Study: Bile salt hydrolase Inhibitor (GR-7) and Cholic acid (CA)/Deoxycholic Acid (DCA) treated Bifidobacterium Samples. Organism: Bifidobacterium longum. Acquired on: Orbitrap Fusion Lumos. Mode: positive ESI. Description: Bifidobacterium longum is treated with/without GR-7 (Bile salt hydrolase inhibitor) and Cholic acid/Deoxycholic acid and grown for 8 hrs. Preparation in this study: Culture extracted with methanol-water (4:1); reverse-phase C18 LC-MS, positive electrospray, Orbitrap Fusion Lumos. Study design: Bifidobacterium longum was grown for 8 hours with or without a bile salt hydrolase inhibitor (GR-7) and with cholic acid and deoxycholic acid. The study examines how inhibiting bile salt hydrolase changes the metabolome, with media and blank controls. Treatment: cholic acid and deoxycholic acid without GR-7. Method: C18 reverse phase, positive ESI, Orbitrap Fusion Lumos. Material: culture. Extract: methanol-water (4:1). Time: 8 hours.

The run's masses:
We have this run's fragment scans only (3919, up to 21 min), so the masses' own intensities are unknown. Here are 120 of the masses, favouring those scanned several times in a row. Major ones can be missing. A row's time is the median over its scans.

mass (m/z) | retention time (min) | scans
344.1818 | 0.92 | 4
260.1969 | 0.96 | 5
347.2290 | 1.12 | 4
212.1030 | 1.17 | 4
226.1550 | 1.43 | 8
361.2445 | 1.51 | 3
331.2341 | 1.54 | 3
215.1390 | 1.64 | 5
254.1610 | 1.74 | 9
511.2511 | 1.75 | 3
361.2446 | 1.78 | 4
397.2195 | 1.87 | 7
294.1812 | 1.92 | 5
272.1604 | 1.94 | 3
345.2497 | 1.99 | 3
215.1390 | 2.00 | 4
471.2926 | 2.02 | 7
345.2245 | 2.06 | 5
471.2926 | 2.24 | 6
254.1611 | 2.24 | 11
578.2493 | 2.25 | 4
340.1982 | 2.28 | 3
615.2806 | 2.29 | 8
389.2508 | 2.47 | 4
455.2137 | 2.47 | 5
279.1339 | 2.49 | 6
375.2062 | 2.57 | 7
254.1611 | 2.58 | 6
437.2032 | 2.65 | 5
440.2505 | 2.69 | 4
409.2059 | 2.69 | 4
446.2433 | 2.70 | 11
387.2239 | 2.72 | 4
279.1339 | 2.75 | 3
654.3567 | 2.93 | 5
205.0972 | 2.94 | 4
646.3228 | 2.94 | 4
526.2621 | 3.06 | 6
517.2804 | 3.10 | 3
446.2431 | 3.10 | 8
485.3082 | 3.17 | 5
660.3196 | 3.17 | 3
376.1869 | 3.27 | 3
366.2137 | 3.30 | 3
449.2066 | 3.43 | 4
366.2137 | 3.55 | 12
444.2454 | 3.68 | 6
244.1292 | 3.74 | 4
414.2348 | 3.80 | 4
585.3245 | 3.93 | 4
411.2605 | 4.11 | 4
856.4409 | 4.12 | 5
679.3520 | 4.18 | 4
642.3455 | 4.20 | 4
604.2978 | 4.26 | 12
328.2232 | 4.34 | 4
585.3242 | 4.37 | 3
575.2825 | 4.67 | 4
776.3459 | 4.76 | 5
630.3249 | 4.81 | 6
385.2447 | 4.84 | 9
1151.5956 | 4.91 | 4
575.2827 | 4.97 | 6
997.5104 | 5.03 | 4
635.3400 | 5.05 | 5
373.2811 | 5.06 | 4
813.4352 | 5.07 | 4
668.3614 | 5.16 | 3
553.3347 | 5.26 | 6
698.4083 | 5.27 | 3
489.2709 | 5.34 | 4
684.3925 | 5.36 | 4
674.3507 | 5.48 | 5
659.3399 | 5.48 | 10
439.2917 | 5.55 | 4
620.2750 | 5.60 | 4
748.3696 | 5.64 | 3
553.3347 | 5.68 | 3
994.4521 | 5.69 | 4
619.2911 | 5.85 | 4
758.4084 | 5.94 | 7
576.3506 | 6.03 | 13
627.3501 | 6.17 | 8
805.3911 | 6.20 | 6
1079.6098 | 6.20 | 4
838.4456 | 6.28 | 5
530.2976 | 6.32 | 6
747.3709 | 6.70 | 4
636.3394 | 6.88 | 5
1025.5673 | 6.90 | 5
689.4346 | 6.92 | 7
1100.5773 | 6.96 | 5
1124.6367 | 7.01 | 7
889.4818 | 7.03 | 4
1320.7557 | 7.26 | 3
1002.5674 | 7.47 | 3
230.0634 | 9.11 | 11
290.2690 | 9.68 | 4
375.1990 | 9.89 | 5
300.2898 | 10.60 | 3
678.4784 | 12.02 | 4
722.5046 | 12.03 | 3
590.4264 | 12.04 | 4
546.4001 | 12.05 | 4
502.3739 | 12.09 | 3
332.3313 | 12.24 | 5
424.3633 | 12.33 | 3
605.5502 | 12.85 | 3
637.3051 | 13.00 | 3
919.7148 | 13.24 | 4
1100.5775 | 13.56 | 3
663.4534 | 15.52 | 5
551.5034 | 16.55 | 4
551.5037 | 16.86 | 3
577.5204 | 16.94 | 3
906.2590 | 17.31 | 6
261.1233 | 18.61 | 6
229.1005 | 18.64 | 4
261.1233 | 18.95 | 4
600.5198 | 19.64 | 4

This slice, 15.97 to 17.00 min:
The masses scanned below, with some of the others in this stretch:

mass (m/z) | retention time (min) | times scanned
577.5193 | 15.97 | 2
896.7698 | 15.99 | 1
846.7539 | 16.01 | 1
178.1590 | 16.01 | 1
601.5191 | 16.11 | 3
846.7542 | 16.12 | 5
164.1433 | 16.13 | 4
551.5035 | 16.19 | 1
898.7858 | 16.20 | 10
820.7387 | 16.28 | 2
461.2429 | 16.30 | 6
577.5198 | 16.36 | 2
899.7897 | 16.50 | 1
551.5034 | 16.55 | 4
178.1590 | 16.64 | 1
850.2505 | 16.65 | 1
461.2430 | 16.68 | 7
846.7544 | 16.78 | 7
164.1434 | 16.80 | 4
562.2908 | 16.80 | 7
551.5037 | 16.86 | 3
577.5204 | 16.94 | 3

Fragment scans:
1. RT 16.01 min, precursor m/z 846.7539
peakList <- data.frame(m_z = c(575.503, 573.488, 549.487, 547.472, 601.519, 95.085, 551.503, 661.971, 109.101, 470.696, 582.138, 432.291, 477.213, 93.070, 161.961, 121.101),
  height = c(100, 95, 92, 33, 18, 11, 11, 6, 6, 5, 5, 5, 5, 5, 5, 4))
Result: triacylglycerol; TG 50:3; C53H96O6; [M+NH4]+.
Peak formulas, by exact mass:
- m/z 93.070 C7H9+
- m/z 95.085 C7H11+
- m/z 109.101 C8H13+
- m/z 121.101 C9H13+
- m/z 547.472 C35H63O4+
- m/z 549.487 C35H65O4+
- m/z 551.503 C35H67O4+
- m/z 573.488 C37H65O4+
- m/z 575.503 C37H67O4+
- m/z 601.519 C39H69O4+

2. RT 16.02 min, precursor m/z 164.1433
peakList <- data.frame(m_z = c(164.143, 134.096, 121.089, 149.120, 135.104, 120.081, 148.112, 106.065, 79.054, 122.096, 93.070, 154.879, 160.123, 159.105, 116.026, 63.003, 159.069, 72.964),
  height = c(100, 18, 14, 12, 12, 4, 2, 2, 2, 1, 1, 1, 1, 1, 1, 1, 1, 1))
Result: Likely formula C11H17N ([M+H]+, ion C11H18N+).
Peak formulas, by exact mass:
- m/z 79.054 C6H7+
- m/z 93.070 C7H9+
- m/z 106.065 C7H8N+
- m/z 120.081 C8H10N+
- m/z 121.089 C8H11N+•
- m/z 122.096 C8H12N+
- m/z 134.096 C9H12N+
- m/z 135.104 C9H13N+•
- m/z 148.112 C10H14N+
- m/z 149.120 C10H15N+•
- m/z 164.143 C11H18N+ (precursor)

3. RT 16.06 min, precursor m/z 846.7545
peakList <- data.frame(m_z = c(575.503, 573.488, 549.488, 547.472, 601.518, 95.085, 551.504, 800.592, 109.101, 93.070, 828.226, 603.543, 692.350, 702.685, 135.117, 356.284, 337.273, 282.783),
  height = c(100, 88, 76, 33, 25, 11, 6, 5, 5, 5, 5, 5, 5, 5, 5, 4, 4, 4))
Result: Level 3: TG 50:3 | C53H96O6 | [M+NH4]+.
Peak formulas, by exact mass:
- m/z 93.070 C7H9+
- m/z 95.085 C7H11+
- m/z 109.101 C8H13+
- m/z 135.117 C10H15+
- m/z 337.273 C21H37O3+
- m/z 547.472 C35H63O4+
- m/z 549.488 C35H65O4+
- m/z 551.504 C35H67O4+
- m/z 573.488 C37H65O4+
- m/z 575.503 C37H67O4+
- m/z 601.518 C39H69O4+

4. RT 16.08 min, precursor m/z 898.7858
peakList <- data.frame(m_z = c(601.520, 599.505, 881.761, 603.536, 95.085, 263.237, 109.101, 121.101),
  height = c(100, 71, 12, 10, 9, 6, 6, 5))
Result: Lipid: TG 54:5 (C57H100O6, [M+NH4]+).
Peak formulas, by exact mass:
- m/z 95.085 C7H11+
- m/z 109.101 C8H13+
- m/z 121.101 C9H13+
- m/z 263.237 C18H31O+
- m/z 599.505 C39H67O4+
- m/z 601.520 C39H69O4+
- m/z 603.536 C39H71O4+
- m/z 881.761 C57H101O6+

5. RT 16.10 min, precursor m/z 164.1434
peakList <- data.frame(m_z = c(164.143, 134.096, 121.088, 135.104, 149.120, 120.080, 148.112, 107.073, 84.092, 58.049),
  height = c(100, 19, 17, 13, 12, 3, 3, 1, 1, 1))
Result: Likely formula C11H17N ([M+H]+, ion C11H18N+). Likely class: Pyridines and derivatives.
Peak formulas, by exact mass:
- m/z 120.080 C8H10N+
- m/z 121.088 C8H11N+•
- m/z 134.096 C9H12N+
- m/z 135.104 C9H13N+•
- m/z 148.112 C10H14N+
- m/z 149.120 C10H15N+•
- m/z 164.143 C11H18N+ (precursor)

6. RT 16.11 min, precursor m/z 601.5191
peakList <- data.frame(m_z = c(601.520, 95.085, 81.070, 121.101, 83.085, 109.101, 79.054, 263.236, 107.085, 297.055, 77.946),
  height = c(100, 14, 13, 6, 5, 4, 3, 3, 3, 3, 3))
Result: Ion formula C39H69O4+; adduct and structure open. Likely class: Glycerolipids.
Peak formulas, by exact mass:
- m/z 79.054 C6H7+
- m/z 81.070 C6H9+
- m/z 83.085 C6H11+
- m/z 95.085 C7H11+
- m/z 107.085 C8H11+
- m/z 109.101 C8H13+
- m/z 121.101 C9H13+
- m/z 263.236 C18H31O+
- m/z 601.520 C39H69O4+ (precursor)

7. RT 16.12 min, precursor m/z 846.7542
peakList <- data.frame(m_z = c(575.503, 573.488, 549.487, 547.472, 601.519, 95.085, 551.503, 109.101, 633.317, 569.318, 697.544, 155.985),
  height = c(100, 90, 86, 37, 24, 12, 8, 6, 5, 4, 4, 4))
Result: [M+NH4]+ of TG 50:3, C53H96O6 (rule-based lipid annotation). Only the total of carbons and double bonds is known.
Peak formulas, by exact mass:
- m/z 95.085 C7H11+
- m/z 109.101 C8H13+
- m/z 547.472 C35H63O4+
- m/z 549.487 C35H65O4+
- m/z 551.503 C35H67O4+
- m/z 573.488 C37H65O4+
- m/z 575.503 C37H67O4+
- m/z 601.519 C39H69O4+

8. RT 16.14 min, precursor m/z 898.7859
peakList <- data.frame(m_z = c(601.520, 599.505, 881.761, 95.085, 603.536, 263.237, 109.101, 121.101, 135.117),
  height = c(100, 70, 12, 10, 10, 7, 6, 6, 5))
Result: [M+NH4]+ of TG 54:5, C57H100O6 (rule-based lipid annotation).
Peak formulas, by exact mass:
- m/z 95.085 C7H11+
- m/z 109.101 C8H13+
- m/z 121.101 C9H13+
- m/z 135.117 C10H15+
- m/z 263.237 C18H31O+
- m/z 599.505 C39H67O4+
- m/z 601.520 C39H69O4+

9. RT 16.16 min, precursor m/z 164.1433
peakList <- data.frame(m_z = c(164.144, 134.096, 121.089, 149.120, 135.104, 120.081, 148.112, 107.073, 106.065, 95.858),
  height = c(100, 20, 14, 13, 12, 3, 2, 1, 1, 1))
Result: Likely formula C11H17N ([M+H]+, ion C11H18N+).
Peak formulas, by exact mass:
- m/z 106.065 C7H8N+
- m/z 120.081 C8H10N+
- m/z 121.089 C8H11N+•
- m/z 134.096 C9H12N+
- m/z 135.104 C9H13N+•
- m/z 148.112 C10H14N+
- m/z 149.120 C10H15N+•
- m/z 164.144 C11H18N+ (precursor)

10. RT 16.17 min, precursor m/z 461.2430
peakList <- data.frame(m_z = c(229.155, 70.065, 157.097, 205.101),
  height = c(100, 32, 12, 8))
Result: Ion formula C20H37N4O6S+; adduct and structure open.
Peak formulas, by exact mass:
- m/z 70.065 C4H8N+
- m/z 157.097 C7H13N2O2+
- m/z 229.155 C11H21N2O3+

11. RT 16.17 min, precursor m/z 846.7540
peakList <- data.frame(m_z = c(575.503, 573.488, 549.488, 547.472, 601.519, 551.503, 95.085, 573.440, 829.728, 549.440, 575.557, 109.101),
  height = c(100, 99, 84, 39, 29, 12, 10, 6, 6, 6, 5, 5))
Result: Lipid: TG 50:3 (C53H96O6, [M+NH4]+). Sum composition; the individual chains are not resolved.
Peak formulas, by exact mass:
- m/z 95.085 C7H11+
- m/z 109.101 C8H13+
- m/z 547.472 C35H63O4+
- m/z 549.488 C35H65O4+
- m/z 551.503 C35H67O4+
- m/z 573.488 C37H65O4+
- m/z 575.503 C37H67O4+
- m/z 601.519 C39H69O4+
- m/z 829.728 C53H97O6+

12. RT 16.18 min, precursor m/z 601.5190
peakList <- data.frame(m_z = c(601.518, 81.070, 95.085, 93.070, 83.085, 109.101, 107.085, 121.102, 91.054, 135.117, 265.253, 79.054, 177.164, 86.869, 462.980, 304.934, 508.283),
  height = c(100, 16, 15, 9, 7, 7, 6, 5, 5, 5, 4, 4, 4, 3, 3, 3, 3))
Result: Ion formula C39H69O4+; adduct and structure open. Likely class: Glycerolipids.
Peak formulas, by exact mass:
- m/z 79.054 C6H7+
- m/z 81.070 C6H9+
- m/z 83.085 C6H11+
- m/z 91.054 C7H7+
- m/z 93.070 C7H9+
- m/z 95.085 C7H11+
- m/z 107.085 C8H11+
- m/z 109.101 C8H13+
- m/z 121.102 C9H13+
- m/z 135.117 C10H15+
- m/z 177.164 C13H21+
- m/z 265.253 C18H33O+
- m/z 601.518 C39H69O4+ (precursor)

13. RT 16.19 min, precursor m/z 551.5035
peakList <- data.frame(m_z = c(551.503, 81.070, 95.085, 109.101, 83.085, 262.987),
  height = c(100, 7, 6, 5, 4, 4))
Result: Ion formula C35H67O4+; adduct and structure open. Likely class: Glycerolipids.
Peak formulas, by exact mass:
- m/z 81.070 C6H9+
- m/z 83.085 C6H11+
- m/z 95.085 C7H11+
- m/z 109.101 C8H13+
- m/z 551.503 C35H67O4+ (precursor)

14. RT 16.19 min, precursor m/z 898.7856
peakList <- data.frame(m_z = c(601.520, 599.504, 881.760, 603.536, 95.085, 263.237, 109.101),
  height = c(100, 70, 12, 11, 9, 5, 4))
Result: triacylglycerol; TG 54:5; C57H100O6; [M+NH4]+.
Peak formulas, by exact mass:
- m/z 95.085 C7H11+
- m/z 109.101 C8H13+
- m/z 263.237 C18H31O+
- m/z 599.504 C39H67O4+
- m/z 601.520 C39H69O4+
- m/z 603.536 C39H71O4+
- m/z 881.760 C57H101O6+

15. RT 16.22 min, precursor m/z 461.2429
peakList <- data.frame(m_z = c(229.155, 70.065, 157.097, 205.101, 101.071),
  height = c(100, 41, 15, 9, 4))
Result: Ion formula C20H37N4O6S+; adduct and structure open. Likely class: Carboxylic acids and derivatives.
Peak formulas, by exact mass:
- m/z 70.065 C4H8N+
- m/z 101.071 C4H9N2O+
- m/z 157.097 C7H13N2O2+
- m/z 229.155 C11H21N2O3+

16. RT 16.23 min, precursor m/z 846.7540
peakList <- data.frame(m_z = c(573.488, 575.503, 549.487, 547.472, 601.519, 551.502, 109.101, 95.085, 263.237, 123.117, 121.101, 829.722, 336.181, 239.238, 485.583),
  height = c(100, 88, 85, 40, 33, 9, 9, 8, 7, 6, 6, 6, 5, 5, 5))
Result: [M+NH4]+ of TG 50:3, C53H96O6 (rule-based lipid annotation).
Peak formulas, by exact mass:
- m/z 95.085 C7H11+
- m/z 109.101 C8H13+
- m/z 121.101 C9H13+
- m/z 123.117 C9H15+
- m/z 239.238 C16H31O+
- m/z 263.237 C18H31O+
- m/z 336.181 C18H26NO5+
- m/z 547.472 C35H63O4+
- m/z 549.487 C35H65O4+
- m/z 551.502 C35H67O4+
- m/z 573.488 C37H65O4+
- m/z 575.503 C37H67O4+
- m/z 601.519 C39H69O4+

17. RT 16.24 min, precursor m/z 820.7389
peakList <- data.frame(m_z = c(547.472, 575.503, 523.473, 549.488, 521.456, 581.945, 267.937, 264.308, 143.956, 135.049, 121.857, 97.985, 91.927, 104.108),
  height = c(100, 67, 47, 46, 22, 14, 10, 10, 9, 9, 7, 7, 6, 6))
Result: [M+NH4]+ of TG 48:2, C51H94O6 (rule-based lipid annotation).
Peak formulas, by exact mass:
- m/z 521.456 C33H61O4+
- m/z 523.473 C33H63O4+
- m/z 547.472 C35H63O4+
- m/z 549.488 C35H65O4+
- m/z 575.503 C37H67O4+

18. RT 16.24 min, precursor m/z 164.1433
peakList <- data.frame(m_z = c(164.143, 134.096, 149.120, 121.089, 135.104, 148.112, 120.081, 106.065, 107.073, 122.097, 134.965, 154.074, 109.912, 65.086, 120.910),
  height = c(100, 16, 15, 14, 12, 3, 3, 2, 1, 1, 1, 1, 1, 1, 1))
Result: Likely formula C11H17N ([M+H]+, ion C11H18N+).
Peak formulas, by exact mass:
- m/z 106.065 C7H8N+
- m/z 120.081 C8H10N+
- m/z 121.089 C8H11N+•
- m/z 122.097 C8H12N+
- m/z 134.096 C9H12N+
- m/z 135.104 C9H13N+•
- m/z 148.112 C10H14N+
- m/z 149.120 C10H15N+•
- m/z 164.143 C11H18N+ (precursor)

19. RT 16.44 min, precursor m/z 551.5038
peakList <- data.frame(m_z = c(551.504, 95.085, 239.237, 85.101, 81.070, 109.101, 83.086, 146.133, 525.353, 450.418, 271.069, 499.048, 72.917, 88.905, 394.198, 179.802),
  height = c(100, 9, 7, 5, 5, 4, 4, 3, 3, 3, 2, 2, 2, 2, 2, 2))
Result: Ion formula probably C35H67O4+.
Peak formulas, by exact mass:
- m/z 81.070 C6H9+
- m/z 83.086 C6H11+
- m/z 85.101 C6H13+
- m/z 95.085 C7H11+
- m/z 109.101 C8H13+
- m/z 239.237 C16H31O+
- m/z 551.504 C35H67O4+ (precursor)

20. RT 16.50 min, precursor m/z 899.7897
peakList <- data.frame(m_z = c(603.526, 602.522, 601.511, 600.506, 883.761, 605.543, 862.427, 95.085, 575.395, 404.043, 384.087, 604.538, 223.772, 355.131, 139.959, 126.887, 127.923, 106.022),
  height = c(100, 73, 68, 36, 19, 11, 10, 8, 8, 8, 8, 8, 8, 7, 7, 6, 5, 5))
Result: Ion formula C57H104NO6+; adduct and structure open. What was isolated is the M+1 isotope of that ion.

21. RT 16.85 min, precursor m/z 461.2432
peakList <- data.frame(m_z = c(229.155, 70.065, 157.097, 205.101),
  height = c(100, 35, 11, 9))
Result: Ion formula C20H37N4O6S+; adduct and structure open.
Peak formulas, by exact mass:
- m/z 70.065 C4H8N+
- m/z 157.097 C7H13N2O2+
- m/z 229.155 C11H21N2O3+

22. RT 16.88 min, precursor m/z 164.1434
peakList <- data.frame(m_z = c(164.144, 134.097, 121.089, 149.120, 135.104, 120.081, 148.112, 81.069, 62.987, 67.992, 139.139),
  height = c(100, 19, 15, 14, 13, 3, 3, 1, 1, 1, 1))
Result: Likely formula C11H17N ([M+H]+, ion C11H18N+).
Peak formulas, by exact mass:
- m/z 81.069 C6H9+
- m/z 120.081 C8H10N+
- m/z 121.089 C8H11N+•
- m/z 134.097 C9H12N+
- m/z 135.104 C9H13N+•
- m/z 148.112 C10H14N+
- m/z 149.120 C10H15N+•
- m/z 164.144 C11H18N+ (precursor)

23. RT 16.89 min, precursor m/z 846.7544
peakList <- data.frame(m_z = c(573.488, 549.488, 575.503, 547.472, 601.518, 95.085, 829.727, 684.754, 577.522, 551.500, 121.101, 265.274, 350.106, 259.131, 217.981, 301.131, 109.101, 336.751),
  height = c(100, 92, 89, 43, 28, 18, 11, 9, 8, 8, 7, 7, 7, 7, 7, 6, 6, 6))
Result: [M+NH4]+ of TG 50:3, C53H96O6 (rule-based lipid annotation).
Peak formulas, by exact mass:
- m/z 95.085 C7H11+
- m/z 109.101 C8H13+
- m/z 121.101 C9H13+
- m/z 547.472 C35H63O4+
- m/z 549.488 C35H65O4+
- m/z 573.488 C37H65O4+
- m/z 575.503 C37H67O4+
- m/z 601.518 C39H69O4+
- m/z 829.727 C53H97O6+

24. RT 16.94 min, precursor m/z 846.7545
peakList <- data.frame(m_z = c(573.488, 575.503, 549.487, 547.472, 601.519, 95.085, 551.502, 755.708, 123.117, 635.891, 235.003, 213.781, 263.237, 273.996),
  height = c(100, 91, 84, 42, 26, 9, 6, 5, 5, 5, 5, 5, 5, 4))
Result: triacylglycerol; TG 50:3; C53H96O6; [M+NH4]+.
Peak formulas, by exact mass:
- m/z 95.085 C7H11+
- m/z 123.117 C9H15+
- m/z 263.237 C18H31O+
- m/z 547.472 C35H63O4+
- m/z 549.487 C35H65O4+
- m/z 551.502 C35H67O4+
- m/z 573.488 C37H65O4+
- m/z 575.503 C37H67O4+
- m/z 601.519 C39H69O4+

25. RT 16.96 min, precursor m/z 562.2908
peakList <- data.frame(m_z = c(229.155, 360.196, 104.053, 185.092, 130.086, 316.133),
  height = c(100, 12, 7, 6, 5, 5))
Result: Likely formula C24H43N5O8S ([M+H]+, ion C24H44N5O8S+). This scan alone may not settle the call.
Peak formulas, by exact mass:
- m/z 104.053 C4H10NS+
- m/z 130.086 C6H12NO2+
- m/z 185.092 C8H13N2O3+
- m/z 229.155 C11H21N2O3+
- m/z 360.196 C16H30N3O4S+

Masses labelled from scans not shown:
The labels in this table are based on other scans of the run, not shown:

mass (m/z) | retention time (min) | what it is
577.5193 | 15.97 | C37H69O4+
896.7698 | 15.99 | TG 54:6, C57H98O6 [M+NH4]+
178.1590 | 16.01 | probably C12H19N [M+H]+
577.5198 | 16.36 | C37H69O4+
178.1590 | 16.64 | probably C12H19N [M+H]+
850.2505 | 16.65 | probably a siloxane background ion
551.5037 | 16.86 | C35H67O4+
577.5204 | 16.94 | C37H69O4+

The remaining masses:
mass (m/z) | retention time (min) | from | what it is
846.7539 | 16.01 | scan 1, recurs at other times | TG 50:3, C53H96O6 [M+NH4]+ (perhaps background, or a peak's tail)
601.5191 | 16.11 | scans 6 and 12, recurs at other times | C39H69O4+ (perhaps background, or a peak's tail)
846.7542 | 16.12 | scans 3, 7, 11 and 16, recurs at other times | TG 50:3, C53H96O6 [M+NH4]+ (perhaps background, or a peak's tail)
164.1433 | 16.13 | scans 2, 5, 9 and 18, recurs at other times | probably C11H17N [M+H]+ (perhaps background, or a peak's tail)
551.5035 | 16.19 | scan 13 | C35H67O4+
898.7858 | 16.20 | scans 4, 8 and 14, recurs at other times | TG 54:5, C57H100O6 [M+NH4]+ (perhaps background, or a peak's tail)
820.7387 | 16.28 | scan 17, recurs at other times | TG 48:2, C51H94O6 [M+NH4]+ (perhaps background, or a peak's tail)
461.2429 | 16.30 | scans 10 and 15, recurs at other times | C20H37N4O6S+ (perhaps background, or a peak's tail)
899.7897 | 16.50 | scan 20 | perhaps an isotope peak of C57H104NO6+
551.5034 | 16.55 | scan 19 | tentatively C35H67O4+
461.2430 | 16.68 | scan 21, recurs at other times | C20H37N4O6S+ (perhaps background, or a peak's tail)
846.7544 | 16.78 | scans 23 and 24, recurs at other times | TG 50:3, C53H96O6 [M+NH4]+ (perhaps background, or a peak's tail)
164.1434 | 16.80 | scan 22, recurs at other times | probably C11H17N [M+H]+ (perhaps background, or a peak's tail)
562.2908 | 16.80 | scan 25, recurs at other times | probably C24H43N5O8S [M+H]+ (perhaps background, or a peak's tail)